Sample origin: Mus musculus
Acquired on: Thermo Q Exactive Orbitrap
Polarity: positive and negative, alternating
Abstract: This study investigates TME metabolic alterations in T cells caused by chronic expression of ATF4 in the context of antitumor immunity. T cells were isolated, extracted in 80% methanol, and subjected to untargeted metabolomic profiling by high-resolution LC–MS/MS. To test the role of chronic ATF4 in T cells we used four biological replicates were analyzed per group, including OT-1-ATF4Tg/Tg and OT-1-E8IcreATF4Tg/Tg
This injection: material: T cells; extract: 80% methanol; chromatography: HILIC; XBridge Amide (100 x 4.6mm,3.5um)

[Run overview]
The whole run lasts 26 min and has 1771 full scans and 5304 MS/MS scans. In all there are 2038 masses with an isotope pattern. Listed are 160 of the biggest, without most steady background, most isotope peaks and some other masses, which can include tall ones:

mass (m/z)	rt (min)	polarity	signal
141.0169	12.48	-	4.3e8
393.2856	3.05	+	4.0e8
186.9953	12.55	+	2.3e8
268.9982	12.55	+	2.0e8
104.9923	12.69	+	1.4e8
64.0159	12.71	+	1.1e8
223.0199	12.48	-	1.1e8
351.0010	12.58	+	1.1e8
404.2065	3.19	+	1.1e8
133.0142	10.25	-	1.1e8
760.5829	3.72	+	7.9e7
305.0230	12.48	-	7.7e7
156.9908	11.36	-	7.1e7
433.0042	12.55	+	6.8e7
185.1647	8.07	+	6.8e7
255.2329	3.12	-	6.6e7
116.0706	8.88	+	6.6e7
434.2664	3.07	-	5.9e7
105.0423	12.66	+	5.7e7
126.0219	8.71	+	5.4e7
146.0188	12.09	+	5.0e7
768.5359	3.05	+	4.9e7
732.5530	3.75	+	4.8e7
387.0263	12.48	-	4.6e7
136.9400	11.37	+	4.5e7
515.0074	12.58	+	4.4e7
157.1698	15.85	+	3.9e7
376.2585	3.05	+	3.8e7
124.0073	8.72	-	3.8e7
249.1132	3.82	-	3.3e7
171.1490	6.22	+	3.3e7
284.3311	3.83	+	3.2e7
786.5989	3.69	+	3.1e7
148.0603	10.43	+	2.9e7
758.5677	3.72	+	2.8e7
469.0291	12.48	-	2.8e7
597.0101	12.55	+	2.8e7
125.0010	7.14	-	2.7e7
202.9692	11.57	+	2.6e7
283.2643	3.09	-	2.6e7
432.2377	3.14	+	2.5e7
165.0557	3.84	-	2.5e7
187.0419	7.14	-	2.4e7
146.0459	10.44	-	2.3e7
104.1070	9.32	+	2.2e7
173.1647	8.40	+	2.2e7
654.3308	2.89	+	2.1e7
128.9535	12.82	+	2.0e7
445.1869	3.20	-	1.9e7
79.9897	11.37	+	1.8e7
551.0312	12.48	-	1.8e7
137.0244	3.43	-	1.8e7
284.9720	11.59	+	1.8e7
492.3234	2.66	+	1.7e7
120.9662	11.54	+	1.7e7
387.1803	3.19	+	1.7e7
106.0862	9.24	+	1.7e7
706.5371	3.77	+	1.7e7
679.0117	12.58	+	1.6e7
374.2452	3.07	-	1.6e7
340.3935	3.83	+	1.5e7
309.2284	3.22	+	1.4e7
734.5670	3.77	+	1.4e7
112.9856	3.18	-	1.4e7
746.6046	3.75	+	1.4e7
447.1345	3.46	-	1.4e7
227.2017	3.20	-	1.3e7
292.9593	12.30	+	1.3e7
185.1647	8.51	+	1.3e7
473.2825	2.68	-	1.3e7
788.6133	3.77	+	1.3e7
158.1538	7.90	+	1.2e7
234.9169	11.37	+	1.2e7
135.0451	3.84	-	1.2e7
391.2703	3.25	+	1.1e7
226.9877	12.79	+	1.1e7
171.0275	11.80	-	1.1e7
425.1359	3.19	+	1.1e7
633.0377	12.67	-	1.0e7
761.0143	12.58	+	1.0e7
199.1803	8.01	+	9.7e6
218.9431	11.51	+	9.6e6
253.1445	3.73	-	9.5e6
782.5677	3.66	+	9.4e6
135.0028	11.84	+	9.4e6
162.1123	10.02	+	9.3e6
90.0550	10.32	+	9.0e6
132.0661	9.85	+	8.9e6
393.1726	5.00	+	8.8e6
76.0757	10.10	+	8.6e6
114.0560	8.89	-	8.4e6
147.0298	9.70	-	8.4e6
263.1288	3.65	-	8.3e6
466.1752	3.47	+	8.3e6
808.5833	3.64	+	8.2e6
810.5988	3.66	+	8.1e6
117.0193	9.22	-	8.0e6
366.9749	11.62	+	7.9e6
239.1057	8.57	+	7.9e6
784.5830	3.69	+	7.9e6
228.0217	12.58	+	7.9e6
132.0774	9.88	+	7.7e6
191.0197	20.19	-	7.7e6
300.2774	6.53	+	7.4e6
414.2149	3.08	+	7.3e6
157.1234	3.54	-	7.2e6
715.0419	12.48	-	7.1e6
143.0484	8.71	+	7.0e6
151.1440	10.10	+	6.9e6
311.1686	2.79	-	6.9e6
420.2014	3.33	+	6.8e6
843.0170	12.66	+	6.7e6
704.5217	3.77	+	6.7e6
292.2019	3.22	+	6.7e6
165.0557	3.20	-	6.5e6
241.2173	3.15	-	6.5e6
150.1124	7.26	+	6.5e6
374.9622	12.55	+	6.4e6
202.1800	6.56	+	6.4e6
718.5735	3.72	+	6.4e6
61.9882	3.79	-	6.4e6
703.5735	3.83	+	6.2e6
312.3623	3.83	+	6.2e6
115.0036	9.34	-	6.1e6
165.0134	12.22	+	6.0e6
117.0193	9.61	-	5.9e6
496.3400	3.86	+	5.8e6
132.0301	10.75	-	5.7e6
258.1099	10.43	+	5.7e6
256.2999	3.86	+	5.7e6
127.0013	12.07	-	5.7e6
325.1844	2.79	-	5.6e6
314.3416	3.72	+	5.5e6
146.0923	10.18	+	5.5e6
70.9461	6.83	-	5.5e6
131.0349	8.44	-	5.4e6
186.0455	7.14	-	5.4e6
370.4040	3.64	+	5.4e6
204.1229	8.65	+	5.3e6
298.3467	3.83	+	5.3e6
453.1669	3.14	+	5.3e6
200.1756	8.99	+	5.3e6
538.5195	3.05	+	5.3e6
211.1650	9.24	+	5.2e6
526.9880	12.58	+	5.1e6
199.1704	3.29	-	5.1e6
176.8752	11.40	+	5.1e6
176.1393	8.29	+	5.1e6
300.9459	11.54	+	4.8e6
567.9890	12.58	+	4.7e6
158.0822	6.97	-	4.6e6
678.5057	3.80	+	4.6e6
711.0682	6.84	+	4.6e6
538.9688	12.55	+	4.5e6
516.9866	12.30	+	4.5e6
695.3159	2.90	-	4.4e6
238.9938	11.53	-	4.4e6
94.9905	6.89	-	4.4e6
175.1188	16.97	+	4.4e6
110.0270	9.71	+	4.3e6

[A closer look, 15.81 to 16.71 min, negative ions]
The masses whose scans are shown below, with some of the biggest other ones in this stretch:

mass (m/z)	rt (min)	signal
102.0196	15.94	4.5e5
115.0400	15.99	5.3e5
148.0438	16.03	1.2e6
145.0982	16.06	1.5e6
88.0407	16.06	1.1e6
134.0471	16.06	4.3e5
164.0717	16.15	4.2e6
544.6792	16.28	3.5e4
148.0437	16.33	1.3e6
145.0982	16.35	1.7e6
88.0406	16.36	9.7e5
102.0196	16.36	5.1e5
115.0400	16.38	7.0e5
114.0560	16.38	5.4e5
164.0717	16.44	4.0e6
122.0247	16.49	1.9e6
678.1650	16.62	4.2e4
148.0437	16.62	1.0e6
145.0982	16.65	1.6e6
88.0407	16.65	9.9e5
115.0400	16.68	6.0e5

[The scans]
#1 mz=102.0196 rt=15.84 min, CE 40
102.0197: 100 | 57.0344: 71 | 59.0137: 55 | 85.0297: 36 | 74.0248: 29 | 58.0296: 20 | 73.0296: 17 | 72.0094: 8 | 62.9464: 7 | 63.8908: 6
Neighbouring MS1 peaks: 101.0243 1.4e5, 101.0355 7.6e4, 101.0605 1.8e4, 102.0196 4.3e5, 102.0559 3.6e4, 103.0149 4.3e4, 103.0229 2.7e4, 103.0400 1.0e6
Composition C3H4NO3-; not identified further.

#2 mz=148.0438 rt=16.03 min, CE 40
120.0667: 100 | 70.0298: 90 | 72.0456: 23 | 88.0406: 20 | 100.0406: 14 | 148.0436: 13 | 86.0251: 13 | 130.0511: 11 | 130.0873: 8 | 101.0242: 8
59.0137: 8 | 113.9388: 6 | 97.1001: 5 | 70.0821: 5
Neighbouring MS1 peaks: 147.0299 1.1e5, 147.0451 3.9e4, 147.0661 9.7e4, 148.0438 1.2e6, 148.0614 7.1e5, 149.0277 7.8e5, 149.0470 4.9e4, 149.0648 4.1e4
Composition C5H10NO2S-; not identified further. Likely class: Carboxylic acids and derivatives.
Fragment ions: 59.0137 C2H3O2- (C3H7NS lost); 70.0298 C3H4NO- (C2H6OS lost); 72.0456 C3H6NO- (C2H4OS lost); 86.0251 C3H4NO2- (C2H6S lost); 88.0406 C3H6NO2- (C2H4S lost); 100.0406 C4H6NO2- (CH4S lost); 148.0436 C5H10NO2S- precursor

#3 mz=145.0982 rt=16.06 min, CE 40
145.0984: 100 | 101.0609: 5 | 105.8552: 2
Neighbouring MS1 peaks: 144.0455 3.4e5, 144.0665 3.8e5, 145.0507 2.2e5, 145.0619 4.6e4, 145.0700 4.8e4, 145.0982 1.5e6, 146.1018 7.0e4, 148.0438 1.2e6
Likely formula C6H14N2O2 ([M-H]-, ion C6H13N2O2-). A better scan would help confirm this.
Fragment ions: 101.0609 C5H9O2- (CH4N2 lost); 145.0984 C6H13N2O2- precursor

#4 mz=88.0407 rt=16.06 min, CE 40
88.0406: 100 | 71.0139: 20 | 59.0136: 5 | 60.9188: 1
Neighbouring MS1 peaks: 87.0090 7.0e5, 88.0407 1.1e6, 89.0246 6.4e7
Likely formula C3H7NO2 ([M-H]-, ion C3H6NO2-).
Fragment ions: 59.0136 C2H3O2- (CH3N lost); 71.0139 C3H3O2- (NH3 lost); 88.0406 C3H6NO2- precursor

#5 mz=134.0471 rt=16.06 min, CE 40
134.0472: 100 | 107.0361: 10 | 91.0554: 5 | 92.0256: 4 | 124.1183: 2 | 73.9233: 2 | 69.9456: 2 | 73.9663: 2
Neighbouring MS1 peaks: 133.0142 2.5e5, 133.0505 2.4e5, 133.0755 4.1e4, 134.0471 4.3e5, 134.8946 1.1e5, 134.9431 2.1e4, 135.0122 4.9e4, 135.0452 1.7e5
Composition C5H4N5-; not identified further. A better scan would help confirm this.
Fragment ions: 92.0256 C4H2N3- (CH2N2 lost); 107.0361 C4H3N4- (HCN lost); 134.0472 C5H4N5- precursor

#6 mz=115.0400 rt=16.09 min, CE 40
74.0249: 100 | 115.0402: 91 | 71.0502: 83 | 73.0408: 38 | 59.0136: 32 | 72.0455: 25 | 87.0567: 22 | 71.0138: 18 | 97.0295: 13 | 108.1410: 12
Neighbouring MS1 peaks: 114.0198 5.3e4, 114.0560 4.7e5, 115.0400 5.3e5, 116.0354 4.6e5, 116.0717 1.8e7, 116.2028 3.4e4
Likely formula C5H8O3 ([M-H]-, ion C5H7O3-).

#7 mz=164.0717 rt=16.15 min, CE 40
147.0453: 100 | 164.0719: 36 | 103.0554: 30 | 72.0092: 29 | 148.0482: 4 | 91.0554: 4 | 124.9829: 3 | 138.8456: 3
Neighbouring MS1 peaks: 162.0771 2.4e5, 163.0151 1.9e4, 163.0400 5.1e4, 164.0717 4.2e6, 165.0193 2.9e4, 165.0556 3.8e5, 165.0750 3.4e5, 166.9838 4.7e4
[M-H]- of C9H11NO2, probably Phenylalanine, NC(Cc1ccccc1)C(=O)O. Likely class: Carboxylic acids and derivatives.
Fragment ions: 72.0092 C2H2NO2- (C7H8 lost); 103.0554 C8H7- (CH3NO2 lost); 147.0453 C9H7O2- (NH3 lost); 164.0719 C9H10NO2- precursor
Possible structures for C9H11NO2 [M-H]- (probability): Phenylalanine, NC(Cc1ccccc1)C(=O)O (74%); none of these (26%)

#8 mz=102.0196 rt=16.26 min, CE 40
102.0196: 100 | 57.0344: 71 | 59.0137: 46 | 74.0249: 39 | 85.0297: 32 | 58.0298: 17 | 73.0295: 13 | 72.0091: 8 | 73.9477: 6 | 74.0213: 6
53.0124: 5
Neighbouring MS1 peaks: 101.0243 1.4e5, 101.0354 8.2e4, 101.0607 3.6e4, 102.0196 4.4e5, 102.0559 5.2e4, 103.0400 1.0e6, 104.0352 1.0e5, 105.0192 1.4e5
Composition C3H4NO3-; not identified further.

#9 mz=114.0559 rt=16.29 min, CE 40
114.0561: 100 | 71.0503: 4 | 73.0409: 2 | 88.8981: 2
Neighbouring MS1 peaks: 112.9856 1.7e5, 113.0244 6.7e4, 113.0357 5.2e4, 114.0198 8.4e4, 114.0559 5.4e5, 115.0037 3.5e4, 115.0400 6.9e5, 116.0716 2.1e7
Likely formula C5H9NO2 ([M-H]-, ion C5H8NO2-).

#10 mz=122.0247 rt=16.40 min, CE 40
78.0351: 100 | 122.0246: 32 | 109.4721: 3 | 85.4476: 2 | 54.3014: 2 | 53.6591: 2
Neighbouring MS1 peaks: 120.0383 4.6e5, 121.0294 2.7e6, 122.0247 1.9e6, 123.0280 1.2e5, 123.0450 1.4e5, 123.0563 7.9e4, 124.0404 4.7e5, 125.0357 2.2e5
Likely formula C6H5NO2 ([M-H]-, ion C6H4NO2-). A better scan would help confirm this.
Fragment ions: 78.0351 C5H4N- (CO2 lost); 122.0246 C6H4NO2- precursor
Possible structures for C6H5NO2 [M-H]- (probability): nicotinic acid, O=C(O)c1cccnc1 (37%); Isonicotinic acid, O=C(O)c1ccncc1 (10%); 5-cyanopenta-2,4-dienoic acid, N#CC=CC=CC(=O)O (3%); none of these (50%)

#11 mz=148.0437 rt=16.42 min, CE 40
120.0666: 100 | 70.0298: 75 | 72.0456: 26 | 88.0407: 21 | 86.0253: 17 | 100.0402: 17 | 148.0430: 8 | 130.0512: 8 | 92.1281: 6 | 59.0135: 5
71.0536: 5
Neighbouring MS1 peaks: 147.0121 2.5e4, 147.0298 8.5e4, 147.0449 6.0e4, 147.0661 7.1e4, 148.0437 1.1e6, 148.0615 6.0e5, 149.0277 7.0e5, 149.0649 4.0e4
Composition C5H10NO2S-; not identified further. Likely class: Carboxylic acids and derivatives.
Fragment ions: 59.0135 C2H3O2- (C3H7NS lost); 70.0298 C3H4NO- (C2H6OS lost); 72.0456 C3H6NO- (C2H4OS lost); 86.0253 C3H4NO2- (C2H6S lost); 88.0407 C3H6NO2- (C2H4S lost); 100.0402 C4H6NO2- (CH4S lost); 148.0430 C5H10NO2S- precursor

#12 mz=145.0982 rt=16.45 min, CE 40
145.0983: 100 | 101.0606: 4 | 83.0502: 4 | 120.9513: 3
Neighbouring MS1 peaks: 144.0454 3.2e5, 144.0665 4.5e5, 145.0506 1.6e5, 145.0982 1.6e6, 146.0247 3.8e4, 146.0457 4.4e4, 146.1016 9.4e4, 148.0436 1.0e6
Likely formula C6H14N2O2 ([M-H]-, ion C6H13N2O2-).
Fragment ions: 83.0502 C5H7O- (CH6N2O lost); 101.0606 C5H9O2- (CH4N2 lost); 145.0983 C6H13N2O2- precursor

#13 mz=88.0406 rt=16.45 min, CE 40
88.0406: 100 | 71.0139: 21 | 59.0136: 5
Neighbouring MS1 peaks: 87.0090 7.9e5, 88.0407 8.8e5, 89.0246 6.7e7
[M-H]- of C3H7NO2; a weak lead is Alanine, CC(N)C(=O)O or something close to it. Likely class: Carboxylic acids and derivatives.
Fragment ions: 59.0136 C2H3O2- (CH3N lost); 71.0139 C3H3O2- (NH3 lost); 88.0406 C3H6NO2- precursor
Possible structures for C3H7NO2 [M-H]- (probability): Alanine, CC(N)C(=O)O (41%); beta-Alanine, NCCC(=O)O (6%); none of these (53%)

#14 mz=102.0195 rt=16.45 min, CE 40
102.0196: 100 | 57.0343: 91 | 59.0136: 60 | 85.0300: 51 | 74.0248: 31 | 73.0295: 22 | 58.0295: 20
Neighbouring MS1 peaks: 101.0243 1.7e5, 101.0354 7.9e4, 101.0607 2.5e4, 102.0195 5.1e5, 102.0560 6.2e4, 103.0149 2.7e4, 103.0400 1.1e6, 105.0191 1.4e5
Composition C3H4NO3-; not identified further.

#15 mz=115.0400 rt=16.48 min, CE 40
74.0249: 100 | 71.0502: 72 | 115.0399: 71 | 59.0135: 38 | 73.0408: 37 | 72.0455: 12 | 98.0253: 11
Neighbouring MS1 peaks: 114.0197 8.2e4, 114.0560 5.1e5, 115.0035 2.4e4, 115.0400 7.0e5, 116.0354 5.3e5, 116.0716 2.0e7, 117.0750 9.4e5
Likely formula C5H8O3 ([M-H]-, ion C5H7O3-).

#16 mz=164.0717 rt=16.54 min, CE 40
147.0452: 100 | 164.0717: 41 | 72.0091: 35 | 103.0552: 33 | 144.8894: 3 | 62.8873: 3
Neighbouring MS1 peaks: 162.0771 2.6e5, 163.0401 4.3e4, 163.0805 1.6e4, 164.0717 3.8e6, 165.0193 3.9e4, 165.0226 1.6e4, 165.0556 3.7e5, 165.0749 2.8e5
[M-H]- of C9H11NO2, probably Phenylalanine, NC(Cc1ccccc1)C(=O)O. Likely class: Carboxylic acids and derivatives.
Fragment ions: 72.0091 C2H2NO2- (C7H8 lost); 103.0552 C8H7- (CH3NO2 lost); 147.0452 C9H7O2- (NH3 lost); 164.0717 C9H10NO2- precursor
Possible structures for C9H11NO2 [M-H]- (probability): Phenylalanine, NC(Cc1ccccc1)C(=O)O (74%); none of these (26%)

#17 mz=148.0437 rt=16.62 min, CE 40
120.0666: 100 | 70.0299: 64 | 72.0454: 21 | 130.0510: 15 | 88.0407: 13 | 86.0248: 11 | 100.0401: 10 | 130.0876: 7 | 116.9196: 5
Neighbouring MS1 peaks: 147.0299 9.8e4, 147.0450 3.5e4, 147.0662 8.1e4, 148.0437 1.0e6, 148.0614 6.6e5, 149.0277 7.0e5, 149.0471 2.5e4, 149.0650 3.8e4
Composition C5H10NO2S-; not identified further. Likely class: Carboxylic acids and derivatives.
Fragment ions: 70.0299 C3H4NO- (C2H6OS lost); 72.0454 C3H6NO- (C2H4OS lost); 86.0248 C3H4NO2- (C2H6S lost); 88.0407 C3H6NO2- (C2H4S lost); 100.0401 C4H6NO2- (CH4S lost)

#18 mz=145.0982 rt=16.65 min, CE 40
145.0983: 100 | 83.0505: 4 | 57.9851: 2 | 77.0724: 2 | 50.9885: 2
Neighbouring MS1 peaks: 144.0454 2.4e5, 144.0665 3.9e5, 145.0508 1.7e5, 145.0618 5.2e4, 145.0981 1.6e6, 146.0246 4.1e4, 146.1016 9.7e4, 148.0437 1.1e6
Likely formula C6H14N2O2 ([M-H]-, ion C6H13N2O2-).
Fragment ions: 77.0724 C2H9N2O- (C4H4O lost); 83.0505 C5H7O- (CH6N2O lost); 145.0983 C6H13N2O2- precursor

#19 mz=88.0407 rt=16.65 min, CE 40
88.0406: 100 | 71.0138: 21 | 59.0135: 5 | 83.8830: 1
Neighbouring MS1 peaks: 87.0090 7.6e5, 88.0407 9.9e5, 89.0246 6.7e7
Likely formula C3H7NO2 ([M-H]-, ion C3H6NO2-).
Fragment ions: 59.0135 C2H3O2- (CH3N lost); 71.0138 C3H3O2- (NH3 lost); 88.0406 C3H6NO2- precursor
Possible structures for C3H7NO2 [M-H]- (probability): Alanine, CC(N)C(=O)O (30%); none of these (70%)

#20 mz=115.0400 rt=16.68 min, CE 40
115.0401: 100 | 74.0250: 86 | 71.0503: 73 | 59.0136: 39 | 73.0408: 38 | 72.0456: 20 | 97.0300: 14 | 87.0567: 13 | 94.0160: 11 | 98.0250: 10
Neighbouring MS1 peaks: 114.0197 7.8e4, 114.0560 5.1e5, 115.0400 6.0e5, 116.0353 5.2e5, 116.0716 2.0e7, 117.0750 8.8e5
Likely formula C5H8O3 ([M-H]-, ion C5H7O3-).

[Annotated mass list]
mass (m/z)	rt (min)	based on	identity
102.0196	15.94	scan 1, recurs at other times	probably C3H4NO3- (perhaps background, or a peak's tail)
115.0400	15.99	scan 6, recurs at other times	probably C5H8O3 [M-H]- (perhaps background, or a peak's tail)
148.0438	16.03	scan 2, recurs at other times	C5H10NO2S- (perhaps background, or a peak's tail)
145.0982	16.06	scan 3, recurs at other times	probably C6H14N2O2 [M-H]- (perhaps background, or a peak's tail)
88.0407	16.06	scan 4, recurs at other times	probably C3H7NO2 [M-H]- (perhaps background, or a peak's tail)
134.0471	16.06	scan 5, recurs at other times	probably C5H4N5- (perhaps background, or a peak's tail)
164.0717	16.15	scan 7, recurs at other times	likely Phenylalanine, C9H11NO2 [M-H]- (perhaps background, or a peak's tail)
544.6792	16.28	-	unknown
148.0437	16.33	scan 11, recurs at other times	C5H10NO2S- (perhaps background, or a peak's tail)
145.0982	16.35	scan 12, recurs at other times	probably C6H14N2O2 [M-H]- (perhaps background, or a peak's tail)
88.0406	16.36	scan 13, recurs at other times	tentatively Alanine or an isomer, C3H7NO2 [M-H]- (perhaps background, or a peak's tail)
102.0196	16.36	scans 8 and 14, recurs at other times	probably C3H4NO3- (perhaps background, or a peak's tail)
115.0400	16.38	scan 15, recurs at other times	probably C5H8O3 [M-H]- (perhaps background, or a peak's tail)
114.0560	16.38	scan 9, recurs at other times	probably C5H9NO2 [M-H]- (perhaps background, or a peak's tail)
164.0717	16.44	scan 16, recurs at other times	likely Phenylalanine, C9H11NO2 [M-H]- (perhaps background, or a peak's tail)
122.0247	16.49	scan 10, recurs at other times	probably C6H5NO2 [M-H]- (perhaps background, or a peak's tail)
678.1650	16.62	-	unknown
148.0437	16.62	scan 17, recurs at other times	C5H10NO2S- (perhaps background, or a peak's tail)
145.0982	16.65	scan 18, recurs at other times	probably C6H14N2O2 [M-H]- (perhaps background, or a peak's tail)
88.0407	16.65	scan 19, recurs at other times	probably C3H7NO2 [M-H]- (perhaps background, or a peak's tail)
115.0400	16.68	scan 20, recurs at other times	probably C5H8O3 [M-H]- (perhaps background, or a peak's tail)